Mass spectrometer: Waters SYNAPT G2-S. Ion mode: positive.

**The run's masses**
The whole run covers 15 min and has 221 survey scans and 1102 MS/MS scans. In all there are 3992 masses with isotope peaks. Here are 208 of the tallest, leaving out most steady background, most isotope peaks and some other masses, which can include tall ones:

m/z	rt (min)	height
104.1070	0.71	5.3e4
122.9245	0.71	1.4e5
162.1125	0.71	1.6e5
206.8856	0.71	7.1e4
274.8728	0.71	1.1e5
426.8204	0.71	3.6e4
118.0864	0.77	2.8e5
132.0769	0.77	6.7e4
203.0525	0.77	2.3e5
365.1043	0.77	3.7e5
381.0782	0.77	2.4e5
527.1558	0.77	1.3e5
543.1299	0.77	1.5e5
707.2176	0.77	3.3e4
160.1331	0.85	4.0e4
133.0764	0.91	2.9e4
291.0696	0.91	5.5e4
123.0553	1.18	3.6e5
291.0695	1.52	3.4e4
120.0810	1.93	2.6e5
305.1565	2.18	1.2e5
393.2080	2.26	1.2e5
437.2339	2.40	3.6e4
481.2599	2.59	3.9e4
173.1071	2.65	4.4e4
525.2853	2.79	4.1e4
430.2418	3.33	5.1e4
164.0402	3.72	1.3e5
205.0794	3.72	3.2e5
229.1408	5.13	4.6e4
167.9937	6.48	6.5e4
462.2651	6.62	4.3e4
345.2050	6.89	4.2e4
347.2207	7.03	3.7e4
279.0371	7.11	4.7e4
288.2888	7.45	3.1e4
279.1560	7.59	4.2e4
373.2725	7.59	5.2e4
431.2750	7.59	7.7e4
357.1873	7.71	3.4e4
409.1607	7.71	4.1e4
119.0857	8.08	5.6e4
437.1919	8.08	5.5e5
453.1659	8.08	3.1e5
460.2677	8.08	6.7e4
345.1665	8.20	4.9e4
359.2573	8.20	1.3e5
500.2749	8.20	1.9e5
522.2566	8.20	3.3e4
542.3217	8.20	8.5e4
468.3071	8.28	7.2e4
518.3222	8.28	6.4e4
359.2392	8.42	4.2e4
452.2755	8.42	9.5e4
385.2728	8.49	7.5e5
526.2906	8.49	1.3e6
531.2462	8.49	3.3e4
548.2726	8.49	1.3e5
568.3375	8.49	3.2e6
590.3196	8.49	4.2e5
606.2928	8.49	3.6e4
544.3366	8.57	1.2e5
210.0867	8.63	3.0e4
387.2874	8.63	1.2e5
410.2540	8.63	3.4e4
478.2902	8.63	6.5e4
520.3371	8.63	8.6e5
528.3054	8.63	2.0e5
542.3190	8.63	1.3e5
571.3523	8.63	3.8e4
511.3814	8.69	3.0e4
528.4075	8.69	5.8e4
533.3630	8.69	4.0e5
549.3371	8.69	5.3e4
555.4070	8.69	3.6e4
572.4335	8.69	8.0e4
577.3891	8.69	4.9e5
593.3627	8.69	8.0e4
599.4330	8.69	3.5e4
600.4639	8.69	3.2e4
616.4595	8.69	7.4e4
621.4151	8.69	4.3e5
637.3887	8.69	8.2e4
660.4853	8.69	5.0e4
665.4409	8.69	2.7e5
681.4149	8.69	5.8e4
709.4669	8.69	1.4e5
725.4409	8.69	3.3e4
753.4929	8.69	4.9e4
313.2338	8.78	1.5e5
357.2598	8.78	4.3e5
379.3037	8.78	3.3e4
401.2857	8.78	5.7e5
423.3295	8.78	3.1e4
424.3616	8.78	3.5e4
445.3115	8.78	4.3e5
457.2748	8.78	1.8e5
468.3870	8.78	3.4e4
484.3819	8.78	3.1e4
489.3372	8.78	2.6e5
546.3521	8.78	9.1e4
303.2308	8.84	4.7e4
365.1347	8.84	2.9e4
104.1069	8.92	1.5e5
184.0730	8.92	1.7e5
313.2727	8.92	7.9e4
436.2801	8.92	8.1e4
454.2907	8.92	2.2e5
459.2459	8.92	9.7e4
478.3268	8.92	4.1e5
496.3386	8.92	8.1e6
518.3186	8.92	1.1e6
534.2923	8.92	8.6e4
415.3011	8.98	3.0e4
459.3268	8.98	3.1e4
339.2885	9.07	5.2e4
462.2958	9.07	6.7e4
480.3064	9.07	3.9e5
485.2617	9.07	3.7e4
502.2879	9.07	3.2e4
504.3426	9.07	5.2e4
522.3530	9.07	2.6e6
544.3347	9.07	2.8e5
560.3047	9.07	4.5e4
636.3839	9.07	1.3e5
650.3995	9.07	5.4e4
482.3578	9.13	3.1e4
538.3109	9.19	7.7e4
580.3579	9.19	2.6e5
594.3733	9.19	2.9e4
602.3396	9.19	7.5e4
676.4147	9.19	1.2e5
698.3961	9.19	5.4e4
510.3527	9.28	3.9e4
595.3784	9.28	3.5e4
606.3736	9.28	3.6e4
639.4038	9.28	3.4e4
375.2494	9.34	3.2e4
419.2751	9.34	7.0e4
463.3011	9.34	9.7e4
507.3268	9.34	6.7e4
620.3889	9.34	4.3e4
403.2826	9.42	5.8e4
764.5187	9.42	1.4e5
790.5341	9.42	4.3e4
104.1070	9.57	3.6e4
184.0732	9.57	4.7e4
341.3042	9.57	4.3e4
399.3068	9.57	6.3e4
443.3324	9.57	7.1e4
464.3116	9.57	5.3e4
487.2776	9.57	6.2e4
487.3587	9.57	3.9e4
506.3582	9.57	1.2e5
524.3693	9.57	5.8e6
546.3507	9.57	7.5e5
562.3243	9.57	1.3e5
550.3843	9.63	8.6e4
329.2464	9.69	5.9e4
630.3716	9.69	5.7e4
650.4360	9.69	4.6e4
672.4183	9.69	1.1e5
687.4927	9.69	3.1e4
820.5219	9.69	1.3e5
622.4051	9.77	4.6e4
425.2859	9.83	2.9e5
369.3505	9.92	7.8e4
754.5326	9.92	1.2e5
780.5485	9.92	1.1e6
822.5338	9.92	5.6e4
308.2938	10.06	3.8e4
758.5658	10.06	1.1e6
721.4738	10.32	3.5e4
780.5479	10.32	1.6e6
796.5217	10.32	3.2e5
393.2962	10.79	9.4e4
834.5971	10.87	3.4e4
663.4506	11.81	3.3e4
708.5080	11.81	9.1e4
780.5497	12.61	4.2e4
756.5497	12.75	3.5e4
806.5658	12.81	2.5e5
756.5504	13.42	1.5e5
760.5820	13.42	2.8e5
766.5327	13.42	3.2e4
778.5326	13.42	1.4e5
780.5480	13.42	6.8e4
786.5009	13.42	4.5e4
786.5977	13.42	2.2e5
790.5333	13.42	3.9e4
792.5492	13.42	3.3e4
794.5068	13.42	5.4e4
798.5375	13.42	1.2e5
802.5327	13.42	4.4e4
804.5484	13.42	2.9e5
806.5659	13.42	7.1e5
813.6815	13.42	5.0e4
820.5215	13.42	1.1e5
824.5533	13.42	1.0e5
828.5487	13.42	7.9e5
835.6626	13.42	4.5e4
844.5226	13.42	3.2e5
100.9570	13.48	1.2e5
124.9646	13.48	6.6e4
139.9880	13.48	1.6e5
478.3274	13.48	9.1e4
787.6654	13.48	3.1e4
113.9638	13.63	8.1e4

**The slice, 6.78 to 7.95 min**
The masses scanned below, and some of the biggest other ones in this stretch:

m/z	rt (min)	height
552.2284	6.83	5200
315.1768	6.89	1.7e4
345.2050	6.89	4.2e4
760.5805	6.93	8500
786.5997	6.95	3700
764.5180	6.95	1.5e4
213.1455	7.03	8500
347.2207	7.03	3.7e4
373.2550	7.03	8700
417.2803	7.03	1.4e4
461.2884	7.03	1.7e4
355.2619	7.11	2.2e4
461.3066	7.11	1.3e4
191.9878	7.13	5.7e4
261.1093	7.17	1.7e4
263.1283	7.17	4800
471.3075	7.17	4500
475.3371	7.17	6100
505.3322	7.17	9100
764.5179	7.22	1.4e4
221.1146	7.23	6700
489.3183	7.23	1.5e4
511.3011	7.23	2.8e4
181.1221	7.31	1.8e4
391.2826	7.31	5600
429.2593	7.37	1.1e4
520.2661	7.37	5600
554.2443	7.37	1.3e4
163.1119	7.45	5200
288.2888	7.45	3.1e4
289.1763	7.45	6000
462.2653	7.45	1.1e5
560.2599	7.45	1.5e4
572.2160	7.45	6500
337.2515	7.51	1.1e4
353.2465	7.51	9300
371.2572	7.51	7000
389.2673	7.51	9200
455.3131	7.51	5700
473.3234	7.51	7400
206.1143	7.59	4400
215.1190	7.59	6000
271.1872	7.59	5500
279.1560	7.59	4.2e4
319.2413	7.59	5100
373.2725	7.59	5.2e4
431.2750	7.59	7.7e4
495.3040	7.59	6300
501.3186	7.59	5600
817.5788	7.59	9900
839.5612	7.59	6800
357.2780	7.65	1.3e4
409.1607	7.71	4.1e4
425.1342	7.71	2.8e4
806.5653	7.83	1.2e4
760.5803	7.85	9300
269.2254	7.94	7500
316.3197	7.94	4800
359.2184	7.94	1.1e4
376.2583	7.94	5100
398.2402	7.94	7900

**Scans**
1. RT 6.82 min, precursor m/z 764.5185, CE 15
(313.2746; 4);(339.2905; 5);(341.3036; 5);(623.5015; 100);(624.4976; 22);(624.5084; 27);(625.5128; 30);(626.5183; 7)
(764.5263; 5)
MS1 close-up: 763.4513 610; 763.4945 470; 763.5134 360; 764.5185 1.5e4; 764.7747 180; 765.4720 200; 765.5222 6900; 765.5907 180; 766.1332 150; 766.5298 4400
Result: [M+H]+ of PE 38:6, C43H74NO8P (rule-based lipid annotation).
Peak formulas, by exact mass: 313.2746: C19H37O3+ | 339.2905: C21H39O3+ | 341.3036: C21H41O3+ | 764.5263: C43H75NO8P+ (precursor)

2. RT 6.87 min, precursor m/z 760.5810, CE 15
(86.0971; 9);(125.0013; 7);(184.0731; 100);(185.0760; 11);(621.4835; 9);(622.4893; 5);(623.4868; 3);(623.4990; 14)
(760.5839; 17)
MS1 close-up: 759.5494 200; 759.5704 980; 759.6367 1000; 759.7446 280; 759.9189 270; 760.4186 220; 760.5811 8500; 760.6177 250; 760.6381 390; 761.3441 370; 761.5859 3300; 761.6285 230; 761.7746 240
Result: Level 3: PC 34:1 | C42H82NO8P | [M+H]+. Sum composition; the individual chains are not resolved.
Peak formulas, by exact mass: 86.0971: C5H12N+ | 184.0731: C5H15NO4P+ | 621.4835: C34H70O7P+ | 623.4990: C34H72O7P+ | 760.5839: C42H83NO8P+ (precursor)

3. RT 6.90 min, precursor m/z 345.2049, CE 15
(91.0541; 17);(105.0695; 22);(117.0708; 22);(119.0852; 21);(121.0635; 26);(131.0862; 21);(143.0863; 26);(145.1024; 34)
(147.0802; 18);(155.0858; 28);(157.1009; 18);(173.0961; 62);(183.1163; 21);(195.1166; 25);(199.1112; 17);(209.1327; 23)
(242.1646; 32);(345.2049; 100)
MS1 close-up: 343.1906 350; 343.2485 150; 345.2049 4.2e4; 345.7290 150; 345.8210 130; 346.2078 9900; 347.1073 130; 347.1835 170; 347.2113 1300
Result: The ion is C21H29O4+. Estimated probability 1.00. Likely class: Steroids and steroid derivatives.
Peak formulas, by exact mass: 91.0541: C7H7+ | 105.0695: C8H9+ | 117.0708: C9H9+ | 119.0852: C9H11+ | 131.0862: C10H11+ | 143.0863: C11H11+ | 147.0802: C10H11O+ | 155.0858: C12H11+ | 157.1009: C12H13+ | 173.0961: C12H13O+ | 183.1163: C14H15+ | 195.1166: C15H15+ | 199.1112: C14H15O+ | 209.1327: C16H17+ | 345.2049: C21H29O4+ (precursor)

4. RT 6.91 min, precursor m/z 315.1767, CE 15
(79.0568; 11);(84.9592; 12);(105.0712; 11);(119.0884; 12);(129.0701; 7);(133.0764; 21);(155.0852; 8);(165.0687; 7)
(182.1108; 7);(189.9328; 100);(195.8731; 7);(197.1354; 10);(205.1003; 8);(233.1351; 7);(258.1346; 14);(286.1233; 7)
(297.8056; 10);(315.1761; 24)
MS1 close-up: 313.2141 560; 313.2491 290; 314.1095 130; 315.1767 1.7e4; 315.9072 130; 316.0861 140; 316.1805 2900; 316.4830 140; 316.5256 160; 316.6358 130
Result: Unassigned.

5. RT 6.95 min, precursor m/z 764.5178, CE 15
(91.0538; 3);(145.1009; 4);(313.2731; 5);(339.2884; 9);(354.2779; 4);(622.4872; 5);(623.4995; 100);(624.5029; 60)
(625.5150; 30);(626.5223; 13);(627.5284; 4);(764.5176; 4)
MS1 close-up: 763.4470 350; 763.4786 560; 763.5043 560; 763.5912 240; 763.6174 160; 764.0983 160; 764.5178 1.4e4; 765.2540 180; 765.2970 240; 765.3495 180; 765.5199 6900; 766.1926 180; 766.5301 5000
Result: Level 3: PE 38:6 | C43H74NO8P | [M+H]+.
Peak formulas, by exact mass: 313.2731: C19H37O3+ | 339.2884: C21H39O3+ | 764.5176: C43H75NO8P+ (precursor)

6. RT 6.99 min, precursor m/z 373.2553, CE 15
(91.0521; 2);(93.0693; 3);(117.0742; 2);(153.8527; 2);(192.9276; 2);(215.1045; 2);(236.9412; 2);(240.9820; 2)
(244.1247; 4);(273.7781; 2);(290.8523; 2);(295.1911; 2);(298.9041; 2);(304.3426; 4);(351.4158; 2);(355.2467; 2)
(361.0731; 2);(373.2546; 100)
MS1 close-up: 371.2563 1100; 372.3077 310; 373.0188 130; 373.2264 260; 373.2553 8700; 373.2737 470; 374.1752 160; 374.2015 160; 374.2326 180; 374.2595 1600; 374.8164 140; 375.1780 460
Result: Mass differences fit H2O to 355.2467.

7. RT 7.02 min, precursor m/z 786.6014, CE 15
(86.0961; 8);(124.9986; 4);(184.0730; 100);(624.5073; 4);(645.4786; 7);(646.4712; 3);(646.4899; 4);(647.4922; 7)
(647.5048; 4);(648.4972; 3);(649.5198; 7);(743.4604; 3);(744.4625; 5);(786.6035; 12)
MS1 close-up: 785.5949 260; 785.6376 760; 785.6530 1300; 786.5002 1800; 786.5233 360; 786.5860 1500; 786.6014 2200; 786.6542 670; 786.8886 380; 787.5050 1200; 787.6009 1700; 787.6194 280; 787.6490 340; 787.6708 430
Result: The ion is C44H85NO8P+. Estimated probability 1.00.
Peak formulas, by exact mass: 86.0961: C5H12N+ | 184.0730: C5H15NO4P+ | 786.6035: C44H85NO8P+ (precursor)

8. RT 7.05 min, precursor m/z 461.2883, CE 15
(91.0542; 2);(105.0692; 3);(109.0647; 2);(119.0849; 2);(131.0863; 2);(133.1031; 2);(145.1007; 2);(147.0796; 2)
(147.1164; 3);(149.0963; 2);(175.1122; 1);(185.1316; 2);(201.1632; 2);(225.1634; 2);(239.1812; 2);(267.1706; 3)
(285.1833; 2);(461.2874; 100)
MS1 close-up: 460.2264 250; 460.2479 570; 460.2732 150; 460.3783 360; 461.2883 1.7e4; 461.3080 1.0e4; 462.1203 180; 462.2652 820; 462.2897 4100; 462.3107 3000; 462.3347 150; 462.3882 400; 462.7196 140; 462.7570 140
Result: C27H41O6+; most likely C27H40O6 as [M+H]+. No structure assigned. This scan alone may not settle the call. Estimated probability 0.71.
Peak formulas, by exact mass: 91.0542: C7H7+ | 105.0692: C8H9+ | 109.0647: C7H9O+ | 119.0849: C9H11+ | 131.0863: C10H11+ | 145.1007: C11H13+ | 147.0796: C10H11O+ | 147.1164: C11H15+ | 149.0963: C10H13O+ | 175.1122: C12H15O+ | 185.1316: C14H17+ | 201.1632: C15H21+ | 225.1634: C17H21+ | 239.1812: C18H23+ | 285.1833: C19H25O2+ | 461.2874: C27H41O6+ (precursor)

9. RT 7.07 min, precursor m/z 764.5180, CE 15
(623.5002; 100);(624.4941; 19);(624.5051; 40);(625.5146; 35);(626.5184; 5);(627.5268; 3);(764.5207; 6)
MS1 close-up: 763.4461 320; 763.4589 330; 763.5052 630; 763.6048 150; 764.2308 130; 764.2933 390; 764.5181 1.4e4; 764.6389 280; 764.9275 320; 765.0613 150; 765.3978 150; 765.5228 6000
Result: Lipid: PE 38:6 (C43H74NO8P, [M+H]+).

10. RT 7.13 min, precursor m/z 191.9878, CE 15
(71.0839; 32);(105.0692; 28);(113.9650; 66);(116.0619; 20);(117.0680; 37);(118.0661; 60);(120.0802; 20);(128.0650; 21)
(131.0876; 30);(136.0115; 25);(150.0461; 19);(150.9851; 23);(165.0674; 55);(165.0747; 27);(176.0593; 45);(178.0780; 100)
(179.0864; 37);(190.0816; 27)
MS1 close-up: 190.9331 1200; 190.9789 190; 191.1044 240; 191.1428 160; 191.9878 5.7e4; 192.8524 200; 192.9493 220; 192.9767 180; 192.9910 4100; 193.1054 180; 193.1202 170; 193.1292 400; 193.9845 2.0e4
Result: Unknown.

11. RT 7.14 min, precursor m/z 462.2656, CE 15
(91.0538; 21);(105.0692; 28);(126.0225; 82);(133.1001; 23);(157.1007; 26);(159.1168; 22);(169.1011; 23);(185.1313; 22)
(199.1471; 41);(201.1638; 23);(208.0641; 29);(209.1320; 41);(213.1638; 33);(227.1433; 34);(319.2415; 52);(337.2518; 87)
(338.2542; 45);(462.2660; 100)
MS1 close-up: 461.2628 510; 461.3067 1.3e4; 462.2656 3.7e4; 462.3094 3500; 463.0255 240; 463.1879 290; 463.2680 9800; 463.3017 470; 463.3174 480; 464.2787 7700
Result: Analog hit: a known compound | CC(CCC(=O)NCCS(=O)(=O)O)C1CCC2C3CCC4CCCCC4(C)C3CC(O)C12C | [M+H-H2O]+ | delta -4.0313 | -H4. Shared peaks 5, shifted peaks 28. Ion formula C26H40NO4S+. The scaffold is a hypothesis.
Peak formulas, by exact mass: 91.0538: C7H7+ | 105.0692: C8H9+ | 126.0225: C2H8NO3S+ | 157.1007: C12H13+ | 159.1168: C12H15+ | 169.1011: C13H13+ | 199.1471: C15H19+ | 201.1638: C15H21+ | 208.0641: C7H14NO4S+ | 209.1320: C16H17+ | 213.1638: C16H21+ | 227.1433: C16H19O+ | 319.2415: C24H31+ | 337.2518: C24H33O+ | 462.2660: C26H40NO4S+ (precursor)

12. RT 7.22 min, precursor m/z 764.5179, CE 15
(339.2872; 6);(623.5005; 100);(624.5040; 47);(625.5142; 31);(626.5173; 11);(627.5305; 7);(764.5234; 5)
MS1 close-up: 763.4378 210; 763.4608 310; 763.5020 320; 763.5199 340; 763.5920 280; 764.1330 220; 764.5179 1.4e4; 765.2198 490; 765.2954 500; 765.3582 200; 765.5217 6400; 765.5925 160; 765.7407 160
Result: [M+H]+ of PE 38:6, C43H74NO8P (rule-based lipid annotation).

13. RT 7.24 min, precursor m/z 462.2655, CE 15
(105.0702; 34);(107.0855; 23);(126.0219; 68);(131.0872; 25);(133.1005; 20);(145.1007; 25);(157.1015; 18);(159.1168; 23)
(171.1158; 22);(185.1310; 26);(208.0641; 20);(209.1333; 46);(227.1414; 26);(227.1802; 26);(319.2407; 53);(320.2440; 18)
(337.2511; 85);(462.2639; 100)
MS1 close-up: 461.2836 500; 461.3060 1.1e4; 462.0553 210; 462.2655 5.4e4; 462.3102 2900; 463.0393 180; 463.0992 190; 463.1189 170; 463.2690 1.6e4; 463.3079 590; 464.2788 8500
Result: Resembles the [M+H-H2O]+ spectrum of a known compound (CC(CCC(=O)NCCS(=O)(=O)O)C1CCC2C3CCC4CCCCC4(C)C3CC(O)C12C, m/z 466.2986); the precursor differs by -H4. 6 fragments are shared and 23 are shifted. That gives C26H40NO4S+. The link is tentative.
Peak formulas, by exact mass: 105.0702: C8H9+ | 107.0855: C8H11+ | 126.0219: C2H8NO3S+ | 133.1005: C10H13+ | 145.1007: C11H13+ | 157.1015: C12H13+ | 159.1168: C12H15+ | 208.0641: C7H14NO4S+ | 209.1333: C16H17+ | 227.1802: C17H23+ | 319.2407: C24H31+ | 337.2511: C24H33O+ | 462.2639: C26H40NO4S+ (precursor)

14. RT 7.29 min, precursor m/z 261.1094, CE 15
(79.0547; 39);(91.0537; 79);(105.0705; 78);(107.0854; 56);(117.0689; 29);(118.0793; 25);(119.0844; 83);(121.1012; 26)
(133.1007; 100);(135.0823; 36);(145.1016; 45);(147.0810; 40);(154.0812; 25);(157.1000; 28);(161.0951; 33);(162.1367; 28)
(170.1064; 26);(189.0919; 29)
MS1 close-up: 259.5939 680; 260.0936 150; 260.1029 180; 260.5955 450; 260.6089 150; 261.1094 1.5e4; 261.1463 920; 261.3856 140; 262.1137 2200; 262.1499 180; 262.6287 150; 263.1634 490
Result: No confident match or formula.

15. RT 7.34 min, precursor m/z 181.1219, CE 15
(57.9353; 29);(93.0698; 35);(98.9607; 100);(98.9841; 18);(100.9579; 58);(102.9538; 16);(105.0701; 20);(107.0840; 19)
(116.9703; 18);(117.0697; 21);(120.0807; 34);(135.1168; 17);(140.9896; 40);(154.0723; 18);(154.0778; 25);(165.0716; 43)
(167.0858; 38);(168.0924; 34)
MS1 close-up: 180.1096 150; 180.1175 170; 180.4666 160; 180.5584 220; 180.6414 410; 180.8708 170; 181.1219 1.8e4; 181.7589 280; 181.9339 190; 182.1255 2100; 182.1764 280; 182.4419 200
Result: Mass differences fit CH2O2 to 135.1168.

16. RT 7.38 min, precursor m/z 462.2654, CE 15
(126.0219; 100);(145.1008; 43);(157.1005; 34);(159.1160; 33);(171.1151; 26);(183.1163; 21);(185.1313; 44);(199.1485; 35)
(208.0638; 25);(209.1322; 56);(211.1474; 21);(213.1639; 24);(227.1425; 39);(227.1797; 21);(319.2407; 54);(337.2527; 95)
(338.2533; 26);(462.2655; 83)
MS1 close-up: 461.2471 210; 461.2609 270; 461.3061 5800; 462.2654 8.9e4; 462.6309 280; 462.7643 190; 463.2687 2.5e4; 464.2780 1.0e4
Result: Level 3: related to the [M+H-H2O]+ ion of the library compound, CC(CCC(=O)NCCS(=O)(=O)O)C1CCC2C3CCC4CCCCC4(C)C3CC(O)C12C, with -H4 (-4.0313 Da). 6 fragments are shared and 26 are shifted. That gives C26H40NO4S+. The formula is firmer than the structure.
Peak formulas, by exact mass: 126.0219: C2H8NO3S+ | 145.1008: C11H13+ | 157.1005: C12H13+ | 159.1160: C12H15+ | 183.1163: C14H15+ | 199.1485: C15H19+ | 208.0638: C7H14NO4S+ | 209.1322: C16H17+ | 211.1474: C16H19+ | 213.1639: C16H21+ | 227.1425: C16H19O+ | 227.1797: C17H23+ | 319.2407: C24H31+ | 337.2527: C24H33O+ | 462.2655: C26H40NO4S+ (precursor)

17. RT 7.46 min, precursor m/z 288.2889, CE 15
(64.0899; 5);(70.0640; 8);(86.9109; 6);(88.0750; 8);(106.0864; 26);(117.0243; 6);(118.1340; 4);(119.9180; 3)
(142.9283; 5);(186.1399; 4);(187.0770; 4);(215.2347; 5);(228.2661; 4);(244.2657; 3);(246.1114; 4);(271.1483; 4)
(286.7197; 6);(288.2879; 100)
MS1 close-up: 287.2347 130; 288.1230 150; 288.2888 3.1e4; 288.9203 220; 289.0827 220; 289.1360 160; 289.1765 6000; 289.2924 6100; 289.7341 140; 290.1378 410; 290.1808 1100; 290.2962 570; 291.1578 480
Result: The ion is C17H38NO2+.

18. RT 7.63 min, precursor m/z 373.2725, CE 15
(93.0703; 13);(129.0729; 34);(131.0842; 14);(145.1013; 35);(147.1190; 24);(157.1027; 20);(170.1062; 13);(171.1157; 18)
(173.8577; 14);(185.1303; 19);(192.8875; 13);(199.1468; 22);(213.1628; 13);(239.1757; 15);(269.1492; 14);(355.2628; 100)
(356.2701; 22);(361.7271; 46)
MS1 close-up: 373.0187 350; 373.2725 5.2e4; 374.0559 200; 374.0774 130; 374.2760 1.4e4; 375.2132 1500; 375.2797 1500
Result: The ion is C24H37O3+.

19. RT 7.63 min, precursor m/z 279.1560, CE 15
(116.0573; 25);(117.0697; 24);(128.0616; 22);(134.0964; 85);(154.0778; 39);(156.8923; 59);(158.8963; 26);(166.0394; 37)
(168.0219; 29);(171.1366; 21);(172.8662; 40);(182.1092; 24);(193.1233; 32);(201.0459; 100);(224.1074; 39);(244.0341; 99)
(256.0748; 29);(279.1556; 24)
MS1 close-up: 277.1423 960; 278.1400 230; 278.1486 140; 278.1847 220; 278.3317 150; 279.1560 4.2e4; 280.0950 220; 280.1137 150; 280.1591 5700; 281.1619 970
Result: Unknown.

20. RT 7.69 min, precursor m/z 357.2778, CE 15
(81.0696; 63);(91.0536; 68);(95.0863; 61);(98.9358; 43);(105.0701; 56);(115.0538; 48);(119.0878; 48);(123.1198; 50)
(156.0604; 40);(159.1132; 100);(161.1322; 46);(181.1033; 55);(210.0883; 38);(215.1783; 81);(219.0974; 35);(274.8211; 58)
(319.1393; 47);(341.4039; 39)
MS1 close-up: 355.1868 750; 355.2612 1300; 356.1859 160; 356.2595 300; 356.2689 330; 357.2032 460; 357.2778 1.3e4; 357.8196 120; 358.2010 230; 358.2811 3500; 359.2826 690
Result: The ion is C24H37O2+. This scan alone may not settle the call. Some main peaks are unassigned, so the spectrum may be mixed.

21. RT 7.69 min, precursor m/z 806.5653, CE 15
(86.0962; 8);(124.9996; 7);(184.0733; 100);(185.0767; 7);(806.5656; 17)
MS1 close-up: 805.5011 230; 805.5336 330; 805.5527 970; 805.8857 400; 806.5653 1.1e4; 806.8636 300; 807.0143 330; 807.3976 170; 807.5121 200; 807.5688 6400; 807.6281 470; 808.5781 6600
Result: Level 3: PC 38:6 | C46H80NO8P | [M+H]+. Only the total of carbons and double bonds is known.
Peak formulas, by exact mass: 86.0962: C5H12N+ | 124.9996: C2H6O4P+ | 184.0733: C5H15NO4P+ | 806.5656: C46H81NO8P+ (precursor)

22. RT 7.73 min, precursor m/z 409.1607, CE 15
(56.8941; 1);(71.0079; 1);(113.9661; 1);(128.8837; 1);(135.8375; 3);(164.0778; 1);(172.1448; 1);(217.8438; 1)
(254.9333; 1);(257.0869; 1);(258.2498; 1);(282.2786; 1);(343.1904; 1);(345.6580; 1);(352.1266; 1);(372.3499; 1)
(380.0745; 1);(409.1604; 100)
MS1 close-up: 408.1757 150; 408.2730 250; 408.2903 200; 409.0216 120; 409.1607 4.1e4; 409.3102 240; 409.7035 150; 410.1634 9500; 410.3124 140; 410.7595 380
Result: Tentative composition C22H26NaO6+. This scan alone may not settle the call.

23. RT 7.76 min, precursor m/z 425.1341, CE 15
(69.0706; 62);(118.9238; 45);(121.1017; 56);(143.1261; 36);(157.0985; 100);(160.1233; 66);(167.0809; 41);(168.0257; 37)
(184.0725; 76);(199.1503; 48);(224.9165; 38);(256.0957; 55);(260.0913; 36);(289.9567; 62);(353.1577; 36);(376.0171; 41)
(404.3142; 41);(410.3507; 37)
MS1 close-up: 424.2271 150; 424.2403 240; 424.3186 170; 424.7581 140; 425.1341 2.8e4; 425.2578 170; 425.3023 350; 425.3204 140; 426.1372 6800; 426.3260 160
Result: No confident match or formula.

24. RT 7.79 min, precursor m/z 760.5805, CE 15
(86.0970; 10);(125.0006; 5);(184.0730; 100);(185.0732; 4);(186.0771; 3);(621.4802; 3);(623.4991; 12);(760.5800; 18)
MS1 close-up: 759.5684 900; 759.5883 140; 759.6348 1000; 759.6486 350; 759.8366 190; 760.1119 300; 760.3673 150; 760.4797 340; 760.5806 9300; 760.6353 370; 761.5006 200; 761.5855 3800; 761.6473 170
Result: Level 3: PC 34:1 | C42H82NO8P | [M+H]+.
Peak formulas, by exact mass: 86.0970: C5H12N+ | 125.0006: C2H6O4P+ | 184.0730: C5H15NO4P+ | 623.4991: C34H72O7P+ | 760.5800: C42H83NO8P+ (precursor)

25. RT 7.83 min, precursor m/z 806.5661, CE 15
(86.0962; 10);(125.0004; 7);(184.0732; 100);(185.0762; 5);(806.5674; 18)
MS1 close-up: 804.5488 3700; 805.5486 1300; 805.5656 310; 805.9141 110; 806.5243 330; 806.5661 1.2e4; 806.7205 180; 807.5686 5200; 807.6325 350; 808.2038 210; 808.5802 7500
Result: Level 3: PC 38:6 | C46H80NO8P | [M+H]+. Sum composition; the individual chains are not resolved.
Peak formulas, by exact mass: 86.0962: C5H12N+ | 125.0004: C2H6O4P+ | 184.0732: C5H15NO4P+ | 806.5674: C46H81NO8P+ (precursor)

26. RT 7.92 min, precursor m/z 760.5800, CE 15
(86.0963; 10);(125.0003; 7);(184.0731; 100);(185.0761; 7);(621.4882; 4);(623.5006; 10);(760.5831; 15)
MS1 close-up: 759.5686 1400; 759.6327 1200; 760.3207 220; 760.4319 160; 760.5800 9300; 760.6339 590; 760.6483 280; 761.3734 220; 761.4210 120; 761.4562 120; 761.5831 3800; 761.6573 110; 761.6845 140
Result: Fragments are those of a phosphatidylcholine. Mass fits PC 34:1, C42H82NO8P, as [M+H]+.
Peak formulas, by exact mass: 86.0963: C5H12N+ | 125.0003: C2H6O4P+ | 184.0731: C5H15NO4P+ | 621.4882: C34H70O7P+ | 760.5831: C42H83NO8P+ (precursor)

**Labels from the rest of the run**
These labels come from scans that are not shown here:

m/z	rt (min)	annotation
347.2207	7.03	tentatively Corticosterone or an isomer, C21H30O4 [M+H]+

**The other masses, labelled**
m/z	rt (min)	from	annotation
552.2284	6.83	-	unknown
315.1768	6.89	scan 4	unknown
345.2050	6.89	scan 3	C21H29O4+
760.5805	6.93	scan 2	PC 34:1, C42H82NO8P [M+H]+
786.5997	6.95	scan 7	C44H85NO8P+
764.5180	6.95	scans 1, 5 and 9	PE 38:6, C43H74NO8P [M+H]+
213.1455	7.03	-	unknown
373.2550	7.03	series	likely a PEG-type polymer or detergent, one of a series with steps of C2H4O
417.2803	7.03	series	likely a PEG-type polymer or detergent, one of a series with steps of C2H4O
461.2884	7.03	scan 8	probably C27H40O6 [M+H]+
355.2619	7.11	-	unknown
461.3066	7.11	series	likely a PEG-type polymer or detergent, one of a series with steps of C2H4O
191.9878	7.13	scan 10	unknown
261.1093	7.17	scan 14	unknown
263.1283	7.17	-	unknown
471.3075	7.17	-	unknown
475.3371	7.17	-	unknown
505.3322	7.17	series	likely a PEG-type polymer or detergent, one of a series with steps of C2H4O
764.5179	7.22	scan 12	PE 38:6, C43H74NO8P [M+H]+
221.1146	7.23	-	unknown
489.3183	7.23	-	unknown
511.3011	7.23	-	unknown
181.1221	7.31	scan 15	unknown
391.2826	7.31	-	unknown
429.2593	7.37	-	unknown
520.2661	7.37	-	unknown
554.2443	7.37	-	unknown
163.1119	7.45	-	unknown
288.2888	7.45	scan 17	probably C17H38NO2+
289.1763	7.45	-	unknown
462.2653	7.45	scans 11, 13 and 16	C26H40NO4S+
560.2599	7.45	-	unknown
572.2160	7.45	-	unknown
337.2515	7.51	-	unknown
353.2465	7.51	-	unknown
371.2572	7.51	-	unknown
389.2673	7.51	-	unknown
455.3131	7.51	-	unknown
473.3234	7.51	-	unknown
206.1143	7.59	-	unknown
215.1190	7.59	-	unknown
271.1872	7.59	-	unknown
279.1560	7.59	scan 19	unknown
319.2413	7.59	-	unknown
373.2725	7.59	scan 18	probably C24H37O3+
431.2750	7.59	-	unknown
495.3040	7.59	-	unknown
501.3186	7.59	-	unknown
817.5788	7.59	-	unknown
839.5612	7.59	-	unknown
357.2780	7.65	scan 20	probably C24H37O2+ (the spectrum may be mixed)
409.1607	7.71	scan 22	tentatively C22H26NaO6+
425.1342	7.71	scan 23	unknown
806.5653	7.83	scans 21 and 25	PC 38:6, C46H80NO8P [M+H]+
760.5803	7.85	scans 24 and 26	PC 34:1, C42H82NO8P [M+H]+
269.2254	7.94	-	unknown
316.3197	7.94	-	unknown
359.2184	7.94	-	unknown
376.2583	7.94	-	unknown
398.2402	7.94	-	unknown